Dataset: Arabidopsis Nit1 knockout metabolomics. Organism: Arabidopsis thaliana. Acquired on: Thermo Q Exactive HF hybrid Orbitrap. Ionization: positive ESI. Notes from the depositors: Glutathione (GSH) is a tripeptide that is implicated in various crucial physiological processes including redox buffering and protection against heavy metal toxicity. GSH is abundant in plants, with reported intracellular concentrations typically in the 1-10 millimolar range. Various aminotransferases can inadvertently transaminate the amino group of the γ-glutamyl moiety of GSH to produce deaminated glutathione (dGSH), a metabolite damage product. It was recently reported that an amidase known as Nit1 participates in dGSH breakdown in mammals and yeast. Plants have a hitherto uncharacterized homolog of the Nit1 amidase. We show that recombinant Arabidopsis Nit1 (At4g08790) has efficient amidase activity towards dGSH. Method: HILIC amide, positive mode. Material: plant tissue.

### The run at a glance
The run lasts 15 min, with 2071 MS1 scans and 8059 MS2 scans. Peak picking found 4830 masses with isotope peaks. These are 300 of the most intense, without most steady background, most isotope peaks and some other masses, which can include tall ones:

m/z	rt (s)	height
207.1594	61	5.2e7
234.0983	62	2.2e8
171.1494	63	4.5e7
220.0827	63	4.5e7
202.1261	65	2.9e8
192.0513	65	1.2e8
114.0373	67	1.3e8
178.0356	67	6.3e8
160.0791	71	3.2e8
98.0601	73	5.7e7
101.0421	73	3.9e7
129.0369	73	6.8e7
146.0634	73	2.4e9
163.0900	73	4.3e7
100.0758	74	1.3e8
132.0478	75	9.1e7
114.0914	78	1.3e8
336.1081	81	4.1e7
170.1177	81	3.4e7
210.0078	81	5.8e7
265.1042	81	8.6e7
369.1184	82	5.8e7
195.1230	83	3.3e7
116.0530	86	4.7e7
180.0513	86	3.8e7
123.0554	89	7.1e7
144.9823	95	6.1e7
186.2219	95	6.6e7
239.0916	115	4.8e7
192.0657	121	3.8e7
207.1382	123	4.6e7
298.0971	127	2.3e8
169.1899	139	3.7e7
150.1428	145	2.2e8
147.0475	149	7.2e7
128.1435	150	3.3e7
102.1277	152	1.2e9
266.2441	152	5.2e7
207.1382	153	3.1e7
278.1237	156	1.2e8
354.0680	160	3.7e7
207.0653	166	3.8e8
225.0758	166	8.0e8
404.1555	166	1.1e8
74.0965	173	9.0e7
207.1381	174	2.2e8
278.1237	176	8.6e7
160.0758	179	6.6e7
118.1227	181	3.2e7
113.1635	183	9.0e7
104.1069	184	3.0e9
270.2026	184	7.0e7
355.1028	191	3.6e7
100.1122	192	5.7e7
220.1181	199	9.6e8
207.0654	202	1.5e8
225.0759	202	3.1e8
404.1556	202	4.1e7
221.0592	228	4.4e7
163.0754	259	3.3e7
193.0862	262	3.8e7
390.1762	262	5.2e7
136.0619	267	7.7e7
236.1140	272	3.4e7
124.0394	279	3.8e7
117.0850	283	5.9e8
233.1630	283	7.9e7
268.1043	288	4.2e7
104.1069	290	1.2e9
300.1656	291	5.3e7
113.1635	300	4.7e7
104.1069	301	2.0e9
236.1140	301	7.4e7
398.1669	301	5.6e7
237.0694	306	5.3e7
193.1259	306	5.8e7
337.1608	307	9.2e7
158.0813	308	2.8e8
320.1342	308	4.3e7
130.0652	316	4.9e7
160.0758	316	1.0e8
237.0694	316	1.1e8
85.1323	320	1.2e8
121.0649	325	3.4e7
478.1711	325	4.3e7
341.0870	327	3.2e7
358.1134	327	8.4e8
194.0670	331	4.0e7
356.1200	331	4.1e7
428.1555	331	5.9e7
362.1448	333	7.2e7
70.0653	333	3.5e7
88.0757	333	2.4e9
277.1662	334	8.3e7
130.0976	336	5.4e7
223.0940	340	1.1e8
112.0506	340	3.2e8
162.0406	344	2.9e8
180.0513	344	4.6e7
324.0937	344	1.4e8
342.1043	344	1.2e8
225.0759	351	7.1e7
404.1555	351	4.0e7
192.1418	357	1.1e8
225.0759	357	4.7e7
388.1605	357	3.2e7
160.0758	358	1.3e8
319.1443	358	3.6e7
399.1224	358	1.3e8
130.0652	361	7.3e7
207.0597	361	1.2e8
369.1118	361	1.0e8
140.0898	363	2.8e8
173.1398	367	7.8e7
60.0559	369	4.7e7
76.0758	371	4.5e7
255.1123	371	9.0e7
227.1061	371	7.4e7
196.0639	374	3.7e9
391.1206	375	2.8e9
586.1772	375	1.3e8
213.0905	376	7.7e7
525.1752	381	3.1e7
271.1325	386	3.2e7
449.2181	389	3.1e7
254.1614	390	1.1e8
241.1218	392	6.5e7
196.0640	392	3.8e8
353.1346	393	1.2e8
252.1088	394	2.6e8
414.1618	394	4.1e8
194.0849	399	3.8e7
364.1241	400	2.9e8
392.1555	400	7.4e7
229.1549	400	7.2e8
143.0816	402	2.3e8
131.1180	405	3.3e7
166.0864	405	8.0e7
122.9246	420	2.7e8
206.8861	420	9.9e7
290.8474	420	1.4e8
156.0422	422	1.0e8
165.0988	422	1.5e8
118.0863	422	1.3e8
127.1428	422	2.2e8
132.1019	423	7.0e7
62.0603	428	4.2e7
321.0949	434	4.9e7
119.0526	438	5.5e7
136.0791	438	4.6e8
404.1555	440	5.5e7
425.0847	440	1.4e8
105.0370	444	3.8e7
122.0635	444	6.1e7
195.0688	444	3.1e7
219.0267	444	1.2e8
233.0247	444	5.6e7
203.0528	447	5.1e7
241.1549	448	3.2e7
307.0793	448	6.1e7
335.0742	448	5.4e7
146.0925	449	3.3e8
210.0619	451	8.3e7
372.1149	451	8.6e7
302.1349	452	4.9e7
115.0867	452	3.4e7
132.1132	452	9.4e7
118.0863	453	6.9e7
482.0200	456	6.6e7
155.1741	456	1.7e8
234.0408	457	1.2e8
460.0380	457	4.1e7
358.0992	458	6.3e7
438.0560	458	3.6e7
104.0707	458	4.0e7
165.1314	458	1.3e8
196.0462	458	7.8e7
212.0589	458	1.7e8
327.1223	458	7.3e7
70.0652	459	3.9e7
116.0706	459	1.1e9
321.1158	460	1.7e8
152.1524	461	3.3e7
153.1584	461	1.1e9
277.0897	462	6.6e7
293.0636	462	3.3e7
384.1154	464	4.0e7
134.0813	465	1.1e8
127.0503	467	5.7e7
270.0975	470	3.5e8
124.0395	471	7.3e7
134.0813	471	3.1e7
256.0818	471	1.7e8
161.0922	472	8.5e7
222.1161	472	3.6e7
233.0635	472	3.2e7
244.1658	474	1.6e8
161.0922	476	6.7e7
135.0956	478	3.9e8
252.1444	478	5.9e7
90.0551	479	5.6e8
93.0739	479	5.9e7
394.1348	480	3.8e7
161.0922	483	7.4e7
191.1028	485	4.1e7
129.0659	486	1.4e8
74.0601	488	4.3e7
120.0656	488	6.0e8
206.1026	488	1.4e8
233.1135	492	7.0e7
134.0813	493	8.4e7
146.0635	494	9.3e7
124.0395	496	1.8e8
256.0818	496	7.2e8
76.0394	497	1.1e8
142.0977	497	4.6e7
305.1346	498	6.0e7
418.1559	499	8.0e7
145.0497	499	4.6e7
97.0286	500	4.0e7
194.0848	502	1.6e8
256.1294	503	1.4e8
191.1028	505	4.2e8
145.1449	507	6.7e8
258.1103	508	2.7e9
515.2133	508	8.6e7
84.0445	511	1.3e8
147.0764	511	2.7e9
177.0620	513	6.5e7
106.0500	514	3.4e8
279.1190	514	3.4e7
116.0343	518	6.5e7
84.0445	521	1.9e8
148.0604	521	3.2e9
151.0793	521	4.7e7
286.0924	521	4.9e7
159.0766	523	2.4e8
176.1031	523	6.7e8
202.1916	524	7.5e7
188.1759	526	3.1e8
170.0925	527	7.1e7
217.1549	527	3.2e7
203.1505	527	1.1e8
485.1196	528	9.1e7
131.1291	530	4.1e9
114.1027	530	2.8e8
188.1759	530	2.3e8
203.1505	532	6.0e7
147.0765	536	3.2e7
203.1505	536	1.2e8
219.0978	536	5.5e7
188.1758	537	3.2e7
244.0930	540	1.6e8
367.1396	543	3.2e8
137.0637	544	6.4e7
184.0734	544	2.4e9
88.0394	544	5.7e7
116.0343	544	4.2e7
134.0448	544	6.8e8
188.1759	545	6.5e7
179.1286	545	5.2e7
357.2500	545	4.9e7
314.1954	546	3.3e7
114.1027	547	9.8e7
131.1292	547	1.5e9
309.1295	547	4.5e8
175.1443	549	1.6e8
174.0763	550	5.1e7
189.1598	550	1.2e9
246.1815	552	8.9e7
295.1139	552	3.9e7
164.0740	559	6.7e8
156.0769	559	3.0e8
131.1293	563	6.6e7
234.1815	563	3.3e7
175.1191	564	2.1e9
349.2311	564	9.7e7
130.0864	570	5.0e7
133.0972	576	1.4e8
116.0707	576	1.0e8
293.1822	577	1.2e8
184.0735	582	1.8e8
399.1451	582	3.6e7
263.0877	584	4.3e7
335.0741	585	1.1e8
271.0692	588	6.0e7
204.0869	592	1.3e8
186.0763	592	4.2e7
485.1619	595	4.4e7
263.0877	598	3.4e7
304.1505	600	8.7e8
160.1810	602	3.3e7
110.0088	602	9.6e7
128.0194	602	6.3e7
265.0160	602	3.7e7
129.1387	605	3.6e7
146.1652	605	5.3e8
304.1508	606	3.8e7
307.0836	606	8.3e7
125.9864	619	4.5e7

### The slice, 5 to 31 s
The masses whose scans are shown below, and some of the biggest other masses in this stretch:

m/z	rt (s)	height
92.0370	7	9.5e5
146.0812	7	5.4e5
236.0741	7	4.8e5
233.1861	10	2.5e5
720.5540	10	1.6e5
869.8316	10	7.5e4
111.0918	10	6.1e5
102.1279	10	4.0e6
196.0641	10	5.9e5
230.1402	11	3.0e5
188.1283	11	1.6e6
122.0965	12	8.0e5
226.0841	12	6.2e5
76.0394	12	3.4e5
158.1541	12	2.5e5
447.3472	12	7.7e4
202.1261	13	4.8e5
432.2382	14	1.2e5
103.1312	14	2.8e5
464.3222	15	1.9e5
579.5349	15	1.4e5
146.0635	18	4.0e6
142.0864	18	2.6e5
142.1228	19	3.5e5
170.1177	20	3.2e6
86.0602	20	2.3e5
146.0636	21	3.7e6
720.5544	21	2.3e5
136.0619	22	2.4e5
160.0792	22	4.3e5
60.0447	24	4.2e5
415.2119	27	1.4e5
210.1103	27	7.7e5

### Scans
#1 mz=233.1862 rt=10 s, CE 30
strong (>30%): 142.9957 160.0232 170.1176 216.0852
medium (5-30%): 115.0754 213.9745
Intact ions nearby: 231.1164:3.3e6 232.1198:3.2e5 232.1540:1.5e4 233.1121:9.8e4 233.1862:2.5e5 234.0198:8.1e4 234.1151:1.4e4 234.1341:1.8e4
Best ion formula, uncertain: C11H25N2O3+. Some main peaks are unassigned, so the spectrum may be mixed.

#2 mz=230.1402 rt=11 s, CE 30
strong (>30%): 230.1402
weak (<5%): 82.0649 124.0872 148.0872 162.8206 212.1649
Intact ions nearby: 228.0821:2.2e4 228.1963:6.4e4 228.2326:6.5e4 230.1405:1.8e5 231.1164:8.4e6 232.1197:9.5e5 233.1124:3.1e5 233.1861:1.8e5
Best ion formula, uncertain: C12H16N5+.
Fragment ions:
m/z 230.1402 C12H16N5+ precursor
m/z 148.0872 C8H10N3+ (loss of C4H6N2)
m/z 124.0872 C6H10N3+
m/z 82.0649 C5H8N+

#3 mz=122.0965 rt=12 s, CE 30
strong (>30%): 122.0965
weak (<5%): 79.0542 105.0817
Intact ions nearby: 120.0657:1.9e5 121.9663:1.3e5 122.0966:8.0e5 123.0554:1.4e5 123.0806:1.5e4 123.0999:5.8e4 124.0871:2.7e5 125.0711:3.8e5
Ion formula C8H12N+; adduct and structure open. A better scan would help confirm this.
Fragment ions:
m/z 122.0965 C8H12N+ precursor
m/z 79.0542 C6H7+ (loss of C2H5N)

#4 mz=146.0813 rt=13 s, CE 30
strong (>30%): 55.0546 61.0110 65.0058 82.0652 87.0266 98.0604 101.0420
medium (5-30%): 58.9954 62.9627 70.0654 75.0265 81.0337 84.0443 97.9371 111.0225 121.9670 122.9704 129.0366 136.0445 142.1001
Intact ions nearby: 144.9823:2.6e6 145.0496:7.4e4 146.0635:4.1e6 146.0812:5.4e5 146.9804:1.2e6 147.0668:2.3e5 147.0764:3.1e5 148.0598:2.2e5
[M+H]+ of C6H11NO3; a weak lead is N-Isobutyrylglycine, CC(C)C(=O)NCC(=O)O or something close to it. The spectrum may be mixed.

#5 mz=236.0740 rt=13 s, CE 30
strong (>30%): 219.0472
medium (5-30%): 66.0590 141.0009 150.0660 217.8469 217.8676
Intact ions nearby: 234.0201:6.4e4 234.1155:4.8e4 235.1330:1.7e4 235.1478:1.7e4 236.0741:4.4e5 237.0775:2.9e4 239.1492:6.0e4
Likely Diphenylsulfone, O=S(=O)(c1ccccc1)c1ccccc1 or a close isomer (C12H10O2S, [M+NH4]+).
Fragment ions:
m/z 219.0472 C12H11O2S+ (loss of NH3)
m/z 141.0009 C6H5O2S+ (loss of C6H9N)
Candidates for C12H10O2S [M+NH4]+, with the chance of each:
Diphenylsulfone, O=S(=O)(c1ccccc1)c1ccccc1 41%
not listed 59%

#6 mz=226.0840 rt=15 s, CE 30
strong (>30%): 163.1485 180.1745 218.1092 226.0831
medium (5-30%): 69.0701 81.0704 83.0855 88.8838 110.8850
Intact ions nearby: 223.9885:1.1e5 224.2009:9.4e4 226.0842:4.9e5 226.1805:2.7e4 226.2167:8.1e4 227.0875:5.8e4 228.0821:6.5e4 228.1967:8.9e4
Ion formula C9H17KNO3+; adduct and structure open. Another ion of the same compound would help confirm this.

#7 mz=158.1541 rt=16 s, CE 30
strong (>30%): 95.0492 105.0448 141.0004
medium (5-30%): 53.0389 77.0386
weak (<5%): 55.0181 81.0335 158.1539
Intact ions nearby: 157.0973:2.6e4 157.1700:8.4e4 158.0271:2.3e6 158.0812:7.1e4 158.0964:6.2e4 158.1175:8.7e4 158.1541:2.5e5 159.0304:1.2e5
Unknown. The spectrum may be mixed.

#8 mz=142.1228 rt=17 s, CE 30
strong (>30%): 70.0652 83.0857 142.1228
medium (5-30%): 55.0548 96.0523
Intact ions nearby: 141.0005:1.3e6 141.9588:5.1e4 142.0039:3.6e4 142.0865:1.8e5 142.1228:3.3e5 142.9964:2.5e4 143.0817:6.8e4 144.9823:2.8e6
Ion formula C8H16NO+; adduct and structure open.
Fragment ions:
m/z 142.1228 C8H16NO+ precursor
m/z 83.0857 C6H11+ (loss of C2H5NO)
m/z 70.0652 C4H8N+ (loss of C4H8O)
m/z 55.0548 C4H7+ (loss of C4H9NO)

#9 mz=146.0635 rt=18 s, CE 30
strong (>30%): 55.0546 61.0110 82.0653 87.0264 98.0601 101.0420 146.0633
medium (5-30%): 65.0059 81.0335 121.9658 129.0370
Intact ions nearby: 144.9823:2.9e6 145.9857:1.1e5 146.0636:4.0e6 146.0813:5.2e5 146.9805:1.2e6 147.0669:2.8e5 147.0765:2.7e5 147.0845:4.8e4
Ion formula C6H12NOS+; adduct and structure open. Class: Sulfoxides.
Fragment ions:
m/z 146.0633 C6H12NOS+ precursor
m/z 129.0370 C6H9OS+ (loss of NH3)
m/z 101.0420 C5H9S+ (loss of CH3NO)
m/z 98.0601 C5H8NO+ (loss of CH4S)
m/z 87.0264 C4H7S+ (loss of C2H5NO)
m/z 82.0653 C5H8N+ (loss of CH4OS)
m/z 81.0335 C5H5O+
m/z 65.0059 CH5OS+ (loss of C5H7N)
m/z 61.0110 C2H5S+ (loss of C4H7NO)
m/z 55.0546 C4H7+ (loss of C2H5NOS)

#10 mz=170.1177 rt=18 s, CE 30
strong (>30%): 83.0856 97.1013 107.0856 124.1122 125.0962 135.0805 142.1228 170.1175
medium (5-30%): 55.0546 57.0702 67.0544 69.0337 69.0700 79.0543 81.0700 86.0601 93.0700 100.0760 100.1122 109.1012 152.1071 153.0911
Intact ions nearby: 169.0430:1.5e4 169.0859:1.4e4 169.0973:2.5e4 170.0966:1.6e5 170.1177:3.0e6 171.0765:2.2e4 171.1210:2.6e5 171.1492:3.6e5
Ion formula C9H16NO2+; adduct and structure open.
Fragment ions:
m/z 170.1175 C9H16NO2+ precursor
m/z 153.0911 C9H13O2+ (loss of NH3)
m/z 152.1071 C9H14NO+ (loss of H2O)
m/z 142.1228 C8H16NO+ (loss of CO)
m/z 135.0805 C9H11O+ (loss of H2O + NH3)
m/z 125.0962 C8H13O+ (loss of CH3NO)
m/z 124.1122 C8H14N+ (loss of CH2O2)
m/z 109.1012 C8H13+ (loss of CH3NO2)
m/z 107.0856 C8H11+ (loss of CH5NO2)
m/z 100.1122 C6H14N+ (loss of C3H2O2)
m/z 100.0760 C5H10NO+ (loss of C4H6O)
m/z 97.1013 C7H13+ (loss of C2H3NO2)
m/z 93.0700 C7H9+ (loss of C2H7NO2)
m/z 86.0601 C4H8NO+ (loss of C5H8O)
m/z 83.0856 C6H11+ (loss of C3H5NO2)
m/z 81.0700 C6H9+ (loss of C3H7NO2)
m/z 79.0543 C6H7+ (loss of C3H9NO2)
m/z 69.0700 C5H9+
m/z 69.0337 C4H5O+
m/z 67.0544 C5H7+
m/z 57.0702 C4H9+
m/z 55.0546 C4H7+

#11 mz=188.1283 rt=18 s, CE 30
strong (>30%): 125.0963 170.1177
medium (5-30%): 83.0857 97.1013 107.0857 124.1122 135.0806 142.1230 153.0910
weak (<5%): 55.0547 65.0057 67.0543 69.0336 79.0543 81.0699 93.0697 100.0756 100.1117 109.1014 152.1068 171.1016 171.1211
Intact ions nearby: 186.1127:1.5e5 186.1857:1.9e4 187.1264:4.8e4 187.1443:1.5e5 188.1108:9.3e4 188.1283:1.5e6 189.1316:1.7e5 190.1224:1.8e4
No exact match. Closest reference: Azelaic acid, O=C(O)CCCCCCCC(=O)O ([M+H]+ 189.1121), shifted by -0.9840 (+HN -O). So [M+H]+ of C9H17NO3. Likely change: O replaced by NH (such as acid to amide). The scaffold is a hypothesis.
Fragment ions:
m/z 171.1016 C9H15O3+ (loss of NH3)
m/z 170.1177 C9H16NO2+ (loss of H2O)
m/z 153.0910 C9H13O2+ (loss of H2O + NH3)
m/z 152.1068 C9H14NO+ (loss of 2 H2O)
m/z 142.1230 C8H16NO+ (loss of CH2O2)
m/z 135.0806 C9H11O+ (loss of 2 H2O + NH3)
m/z 125.0963 C8H13O+ (loss of CH5NO2)
m/z 124.1122 C8H14N+ (loss of CH2O2 + H2O)
m/z 109.1014 C8H13+ (loss of CH5NO3)
m/z 107.0857 C8H11+
m/z 97.1013 C7H13+ (loss of C2H5NO3)
m/z 93.0697 C7H9+
m/z 83.0857 C6H11+
m/z 81.0699 C6H9+
m/z 79.0543 C6H7+
m/z 67.0543 C5H7+
m/z 55.0547 C4H7+

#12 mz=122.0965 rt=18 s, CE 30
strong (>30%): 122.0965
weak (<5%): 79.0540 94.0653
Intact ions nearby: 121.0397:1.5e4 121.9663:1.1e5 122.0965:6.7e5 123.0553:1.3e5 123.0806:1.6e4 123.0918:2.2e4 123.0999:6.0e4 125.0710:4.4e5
Ion C8H12N+, likely [M+H]+ of C8H11N; structure open. A better scan would help confirm this.
Fragment ions:
m/z 122.0965 C8H12N+ precursor
m/z 94.0653 C6H8N+ (loss of C2H4)
m/z 79.0540 C6H7+ (loss of C2H5N)
Candidates for C8H11N [M+H]+, with the chance of each:
5-Ethyl-2-methylpyridine, CCc1ccc(C)nc1 32%
2,5-Xylidine, Cc1ccc(C)c(N)c1 7%
2,4,6-Trimethylpyridine, Cc1cc(C)nc(C)c1 4%
not listed 57%

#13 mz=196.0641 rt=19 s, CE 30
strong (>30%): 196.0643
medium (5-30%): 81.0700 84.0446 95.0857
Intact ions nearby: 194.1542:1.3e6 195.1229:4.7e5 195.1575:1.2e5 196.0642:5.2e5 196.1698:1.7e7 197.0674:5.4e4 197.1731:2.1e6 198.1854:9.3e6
Likely MES, O=S(=O)(O)CCN1CCOCC1 (C6H13NO4S, [M+H]+). A better scan would help confirm this. The spectrum may be mixed.
Fragment ions:
m/z 196.0643 C6H14NO4S+ precursor
m/z 84.0446 C4H6NO+
m/z 81.0700 C6H9+
Candidates for C6H13NO4S [M+H]+, with the chance of each:
MES, O=S(=O)(O)CCN1CCOCC1 88%
not listed 12%

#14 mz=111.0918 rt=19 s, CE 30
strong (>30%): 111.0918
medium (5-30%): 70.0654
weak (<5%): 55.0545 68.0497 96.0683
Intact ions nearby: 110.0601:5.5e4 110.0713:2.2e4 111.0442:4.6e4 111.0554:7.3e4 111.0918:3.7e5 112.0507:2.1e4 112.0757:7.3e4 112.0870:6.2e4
Ion formula C6H11N2+; adduct and structure open.
Fragment ions:
m/z 111.0918 C6H11N2+ precursor
m/z 70.0654 C4H8N+ (loss of C2H3N)
m/z 68.0497 C4H6N+ (loss of C2H5N)
m/z 55.0545 C4H7+ (loss of C2H4N2)

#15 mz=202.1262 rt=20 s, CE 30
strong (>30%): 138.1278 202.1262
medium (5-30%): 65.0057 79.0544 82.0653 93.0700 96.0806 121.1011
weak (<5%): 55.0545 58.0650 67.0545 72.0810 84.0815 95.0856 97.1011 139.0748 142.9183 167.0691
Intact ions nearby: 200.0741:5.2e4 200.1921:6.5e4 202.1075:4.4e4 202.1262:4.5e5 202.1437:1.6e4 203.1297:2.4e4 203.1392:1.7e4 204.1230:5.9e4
C10H19NOS, [M+H]+: 9-methanesulfinylnonanenitrile or an isomer (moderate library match). CS(=O)CCCCCCCCC#N. Belongs to Sulfoxides.
Fragment ions:
m/z 202.1262 C10H20NOS+ precursor
m/z 138.1278 C9H16N+ (loss of CH4OS)
m/z 121.1011 C9H13+
m/z 96.0806 C6H10N+
m/z 95.0856 C7H11+
m/z 93.0700 C7H9+
m/z 82.0653 C5H8N+
m/z 79.0544 C6H7+

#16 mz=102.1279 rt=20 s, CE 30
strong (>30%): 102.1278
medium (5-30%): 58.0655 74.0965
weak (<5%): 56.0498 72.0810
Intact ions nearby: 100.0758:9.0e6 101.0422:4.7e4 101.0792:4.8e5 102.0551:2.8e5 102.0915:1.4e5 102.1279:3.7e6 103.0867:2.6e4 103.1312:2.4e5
Ion C6H16N+, likely [M+H]+ of C6H15N; structure open. Class: Organonitrogen compounds.
Fragment ions:
m/z 102.1278 C6H16N+ precursor
m/z 74.0965 C4H12N+ (loss of C2H4)
m/z 72.0810 C4H10N+ (loss of C2H6)
m/z 58.0655 C3H8N+ (loss of C3H8)
Candidates for C6H15N [M+H]+, with the chance of each:
Triethylamine, CCN(CC)CC 45%
not listed 55%

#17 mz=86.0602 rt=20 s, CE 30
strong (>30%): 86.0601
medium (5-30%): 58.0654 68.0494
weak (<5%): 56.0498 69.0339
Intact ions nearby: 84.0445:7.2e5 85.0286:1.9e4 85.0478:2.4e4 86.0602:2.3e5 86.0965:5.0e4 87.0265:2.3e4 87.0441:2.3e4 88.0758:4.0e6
Ion C4H8NO+, likely [M+H]+ of C4H7NO; structure open.
Fragment ions:
m/z 86.0601 C4H8NO+ precursor
m/z 69.0339 C4H5O+ (loss of NH3)
m/z 68.0494 C4H6N+ (loss of H2O)
m/z 58.0654 C3H8N+ (loss of CO)
m/z 56.0498 C3H6N+ (loss of CH2O)

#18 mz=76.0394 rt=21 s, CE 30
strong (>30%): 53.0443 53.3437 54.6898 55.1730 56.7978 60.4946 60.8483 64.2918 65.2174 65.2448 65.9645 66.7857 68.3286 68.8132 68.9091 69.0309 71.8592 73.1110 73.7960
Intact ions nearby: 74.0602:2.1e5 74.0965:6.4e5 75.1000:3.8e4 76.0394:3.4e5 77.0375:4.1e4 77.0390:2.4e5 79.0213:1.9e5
Best ion formula, uncertain: C2H6NO2+. Some main peaks are unassigned, so the spectrum may be mixed.

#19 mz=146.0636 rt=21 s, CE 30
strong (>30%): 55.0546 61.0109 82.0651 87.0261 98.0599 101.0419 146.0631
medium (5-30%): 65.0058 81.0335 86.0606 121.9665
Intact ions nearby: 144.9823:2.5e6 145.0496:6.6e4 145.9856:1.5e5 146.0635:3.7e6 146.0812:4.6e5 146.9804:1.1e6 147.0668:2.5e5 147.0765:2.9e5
Ion formula C6H12NOS+; adduct and structure open.
Fragment ions:
m/z 146.0631 C6H12NOS+ precursor
m/z 101.0419 C5H9S+ (loss of CH3NO)
m/z 98.0599 C5H8NO+ (loss of CH4S)
m/z 87.0261 C4H7S+ (loss of C2H5NO)
m/z 86.0606 C4H8NO+ (loss of C2H4S)
m/z 82.0651 C5H8N+ (loss of CH4OS)
m/z 81.0335 C5H5O+
m/z 65.0058 CH5OS+ (loss of C5H7N)
m/z 61.0109 C2H5S+ (loss of C4H7NO)
m/z 55.0546 C4H7+ (loss of C2H5NOS)

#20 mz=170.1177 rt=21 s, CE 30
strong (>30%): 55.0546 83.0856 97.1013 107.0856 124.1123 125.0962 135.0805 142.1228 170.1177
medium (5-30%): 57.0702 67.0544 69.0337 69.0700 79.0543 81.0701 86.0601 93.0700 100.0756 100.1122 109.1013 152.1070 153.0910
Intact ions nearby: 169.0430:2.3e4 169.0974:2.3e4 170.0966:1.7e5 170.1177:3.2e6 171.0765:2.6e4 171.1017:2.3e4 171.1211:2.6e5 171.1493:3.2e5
Ion formula C9H16NO2+; adduct and structure open.
Fragment ions:
m/z 170.1177 C9H16NO2+ precursor
m/z 153.0910 C9H13O2+ (loss of NH3)
m/z 152.1070 C9H14NO+ (loss of H2O)
m/z 142.1228 C8H16NO+ (loss of CO)
m/z 135.0805 C9H11O+ (loss of H2O + NH3)
m/z 125.0962 C8H13O+ (loss of CH3NO)
m/z 124.1123 C8H14N+ (loss of CH2O2)
m/z 109.1013 C8H13+ (loss of CH3NO2)
m/z 107.0856 C8H11+ (loss of CH5NO2)
m/z 100.1122 C6H14N+ (loss of C3H2O2)
m/z 100.0756 C5H10NO+ (loss of C4H6O)
m/z 97.1013 C7H13+ (loss of C2H3NO2)
m/z 93.0700 C7H9+ (loss of C2H7NO2)
m/z 86.0601 C4H8NO+ (loss of C5H8O)
m/z 83.0856 C6H11+ (loss of C3H5NO2)
m/z 81.0701 C6H9+ (loss of C3H7NO2)
m/z 79.0543 C6H7+ (loss of C3H9NO2)
m/z 69.0700 C5H9+
m/z 69.0337 C4H5O+
m/z 67.0544 C5H7+
m/z 57.0702 C4H9+
m/z 55.0546 C4H7+

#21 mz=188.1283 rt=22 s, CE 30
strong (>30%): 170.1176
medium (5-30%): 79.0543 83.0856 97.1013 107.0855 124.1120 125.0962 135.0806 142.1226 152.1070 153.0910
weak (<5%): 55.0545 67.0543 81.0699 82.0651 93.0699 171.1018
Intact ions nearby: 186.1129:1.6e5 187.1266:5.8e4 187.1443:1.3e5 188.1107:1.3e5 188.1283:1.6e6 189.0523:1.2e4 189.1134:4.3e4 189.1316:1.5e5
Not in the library, but it fragments like Azelaic acid (O=C(O)CCCCCCCC(=O)O) offset by -0.9840 = +HN -O. That gives C9H17NO3 ([M+H]+). Suggests O replaced by NH (such as acid to amide). The formula is firmer than the structure.
Fragment ions:
m/z 171.1018 C9H15O3+ (loss of NH3)
m/z 170.1176 C9H16NO2+ (loss of H2O)
m/z 153.0910 C9H13O2+ (loss of H2O + NH3)
m/z 152.1070 C9H14NO+ (loss of 2 H2O)
m/z 142.1226 C8H16NO+ (loss of CH2O2)
m/z 135.0806 C9H11O+ (loss of 2 H2O + NH3)
m/z 125.0962 C8H13O+ (loss of CH5NO2)
m/z 124.1120 C8H14N+ (loss of CH2O2 + H2O)
m/z 107.0855 C8H11+
m/z 97.1013 C7H13+ (loss of C2H5NO3)
m/z 93.0699 C7H9+
m/z 83.0856 C6H11+
m/z 82.0651 C5H8N+
m/z 81.0699 C6H9+
m/z 79.0543 C6H7+
m/z 67.0543 C5H7+
m/z 55.0545 C4H7+

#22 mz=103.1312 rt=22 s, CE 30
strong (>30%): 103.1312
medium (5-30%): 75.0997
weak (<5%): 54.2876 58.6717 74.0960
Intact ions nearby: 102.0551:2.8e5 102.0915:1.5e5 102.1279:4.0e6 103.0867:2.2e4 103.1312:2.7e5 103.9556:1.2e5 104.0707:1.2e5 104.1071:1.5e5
Ion formula C6H16N+; adduct and structure open. The selected precursor is its M+1 isotope peak.

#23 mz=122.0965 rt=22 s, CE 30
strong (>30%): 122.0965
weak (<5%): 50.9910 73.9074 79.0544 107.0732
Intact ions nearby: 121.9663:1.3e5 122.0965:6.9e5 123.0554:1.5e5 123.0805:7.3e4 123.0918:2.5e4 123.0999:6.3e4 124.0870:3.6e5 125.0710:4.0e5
Ion C8H12N+, likely [M+H]+ of C8H11N; structure open.
Fragment ions:
m/z 122.0965 C8H12N+ precursor
m/z 107.0732 C7H9N+•
m/z 79.0544 C6H7+ (loss of C2H5N)
Candidates for C8H11N [M+H]+, with the chance of each:
2,4-Dimethylaniline, Cc1ccc(N)c(C)c1 41%
2,5-Xylidine, Cc1ccc(C)c(N)c1 16%
2,4,6-Trimethylpyridine, Cc1cc(C)nc(C)c1 9%
not listed 34%

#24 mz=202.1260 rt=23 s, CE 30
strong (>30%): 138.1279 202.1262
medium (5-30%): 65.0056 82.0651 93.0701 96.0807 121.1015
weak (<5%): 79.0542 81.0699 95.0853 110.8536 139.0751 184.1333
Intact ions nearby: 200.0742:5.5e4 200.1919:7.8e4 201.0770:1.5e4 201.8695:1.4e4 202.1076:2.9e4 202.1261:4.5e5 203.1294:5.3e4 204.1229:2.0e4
Level 2: 9-methanesulfinylnonanenitrile | C10H19NOS | [M+H]+ | CS(=O)CCCCCCCCC#N. Class: Organosulfur compounds > Sulfoxides.
Fragment ions:
m/z 202.1262 C10H20NOS+ precursor
m/z 138.1279 C9H16N+ (loss of CH4OS)
m/z 121.1015 C9H13+
m/z 96.0807 C6H10N+
m/z 95.0853 C7H11+
m/z 93.0701 C7H9+
m/z 82.0651 C5H8N+
m/z 81.0699 C6H9+
m/z 79.0542 C6H7+

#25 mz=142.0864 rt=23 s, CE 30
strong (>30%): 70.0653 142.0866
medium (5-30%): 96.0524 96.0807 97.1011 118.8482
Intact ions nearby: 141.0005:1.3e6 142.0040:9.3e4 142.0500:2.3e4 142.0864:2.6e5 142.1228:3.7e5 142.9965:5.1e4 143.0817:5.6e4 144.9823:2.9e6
Ion formula C7H12NO2+; adduct and structure open.
Fragment ions:
m/z 142.0866 C7H12NO2+ precursor
m/z 96.0807 C6H10N+ (loss of CH2O2)
m/z 70.0653 C4H8N+ (loss of C3H4O2)
Candidates for C7H13NO3 [M+H-H2O]+, with the chance of each:
1-(1-hydroxyethyl)pyrrolidine-2-carboxylic acid, CC(O)N1CCCC1C(=O)O 18%
not listed 82%

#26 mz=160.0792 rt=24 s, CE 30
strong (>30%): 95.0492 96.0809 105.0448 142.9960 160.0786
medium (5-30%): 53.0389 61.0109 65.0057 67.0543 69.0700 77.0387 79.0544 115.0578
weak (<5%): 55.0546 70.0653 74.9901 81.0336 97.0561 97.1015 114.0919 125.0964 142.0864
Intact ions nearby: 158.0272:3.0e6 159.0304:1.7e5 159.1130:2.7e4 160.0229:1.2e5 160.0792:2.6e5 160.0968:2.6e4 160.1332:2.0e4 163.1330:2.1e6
[M+H]+ of C7H13NOS; a weak lead is 6-methylsulfinylhexanenitrile, C[S+]([O-])CCCCCC#N or something close to it.
Fragment ions:
m/z 160.0786 C7H14NOS+ precursor
m/z 115.0578 C6H11S+ (loss of CH3NO)
m/z 96.0809 C6H10N+ (loss of CH4OS)
m/z 95.0492 C6H7O+
m/z 79.0544 C6H7+
m/z 77.0387 C6H5+
m/z 69.0700 C5H9+ (loss of C2H5NOS)
m/z 67.0543 C5H7+ (loss of C2H7NOS)
m/z 65.0057 CH5OS+ (loss of C6H9N)
m/z 61.0109 C2H5S+ (loss of C5H9NO)
m/z 55.0546 C4H7+
m/z 53.0389 C4H5+
Candidates for C7H13NOS [M+H]+, with the chance of each:
6-methylsulfinylhexanenitrile, C[S+]([O-])CCCCCC#N 37%
6-(methylthio)hexanenitrile oxide, CSCCCCCC#[N+][O-] 7%
not listed 56%

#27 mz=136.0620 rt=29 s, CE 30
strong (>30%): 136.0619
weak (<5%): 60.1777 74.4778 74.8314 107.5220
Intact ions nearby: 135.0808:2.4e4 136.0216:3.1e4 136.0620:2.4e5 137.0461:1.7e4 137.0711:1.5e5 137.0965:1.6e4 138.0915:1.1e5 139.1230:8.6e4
Ion formula C5H6N5+; adduct and structure open. A better scan would help confirm this.

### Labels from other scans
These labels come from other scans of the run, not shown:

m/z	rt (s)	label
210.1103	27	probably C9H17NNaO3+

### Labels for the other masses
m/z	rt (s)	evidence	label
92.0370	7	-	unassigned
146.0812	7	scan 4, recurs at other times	tentatively N-Isobutyrylglycine or an isomer, C6H11NO3 [M+H]+ (the spectrum may be mixed) (perhaps background, or a peak's tail)
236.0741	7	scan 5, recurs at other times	likely Diphenylsulfone or an isomer, C12H10O2S [M+NH4]+, usually a lab contaminant (perhaps background, or a peak's tail)
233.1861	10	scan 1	tentatively C11H25N2O3+ (the spectrum may be mixed)
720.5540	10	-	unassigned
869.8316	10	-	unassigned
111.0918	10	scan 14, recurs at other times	C6H11N2+ (perhaps background, or a peak's tail)
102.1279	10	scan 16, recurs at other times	probably C6H15N [M+H]+ (perhaps background, or a peak's tail)
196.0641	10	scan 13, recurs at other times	likely MES, C6H13NO4S [M+H]+ (the spectrum may be mixed), usually a lab contaminant (perhaps background, or a peak's tail)
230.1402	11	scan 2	tentatively C12H16N5+
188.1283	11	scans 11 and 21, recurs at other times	probably C9H17NO3 [M+H]+ (perhaps background, or a peak's tail)
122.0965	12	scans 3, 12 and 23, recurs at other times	probably C8H11N [M+H]+ (perhaps background, or a peak's tail)
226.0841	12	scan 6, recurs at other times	probably C9H17KNO3+ (perhaps background, or a peak's tail)
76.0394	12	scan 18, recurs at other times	tentatively C2H6NO2+ (the spectrum may be mixed) (perhaps background, or a peak's tail)
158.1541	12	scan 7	unassigned
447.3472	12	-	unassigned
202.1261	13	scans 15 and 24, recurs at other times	putatively 9-methanesulfinylnonanenitrile, C10H19NOS [M+H]+ (perhaps background, or a peak's tail)
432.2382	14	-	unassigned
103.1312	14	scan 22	perhaps an isotope peak of C6H16N+
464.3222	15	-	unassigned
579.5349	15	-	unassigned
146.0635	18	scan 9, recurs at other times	C6H12NOS+ (perhaps background, or a peak's tail)
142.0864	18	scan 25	C7H12NO2+
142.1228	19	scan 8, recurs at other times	C8H16NO+ (perhaps background, or a peak's tail)
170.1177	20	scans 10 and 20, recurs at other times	C9H16NO2+ (perhaps background, or a peak's tail)
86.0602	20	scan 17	probably C4H7NO [M+H]+
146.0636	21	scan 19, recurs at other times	C6H12NOS+ (perhaps background, or a peak's tail)
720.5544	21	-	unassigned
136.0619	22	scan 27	probably C5H6N5+
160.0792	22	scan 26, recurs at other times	tentatively 6-methylsulfinylhexanenitrile or an isomer, C7H13NOS [M+H]+ (perhaps background, or a peak's tail)
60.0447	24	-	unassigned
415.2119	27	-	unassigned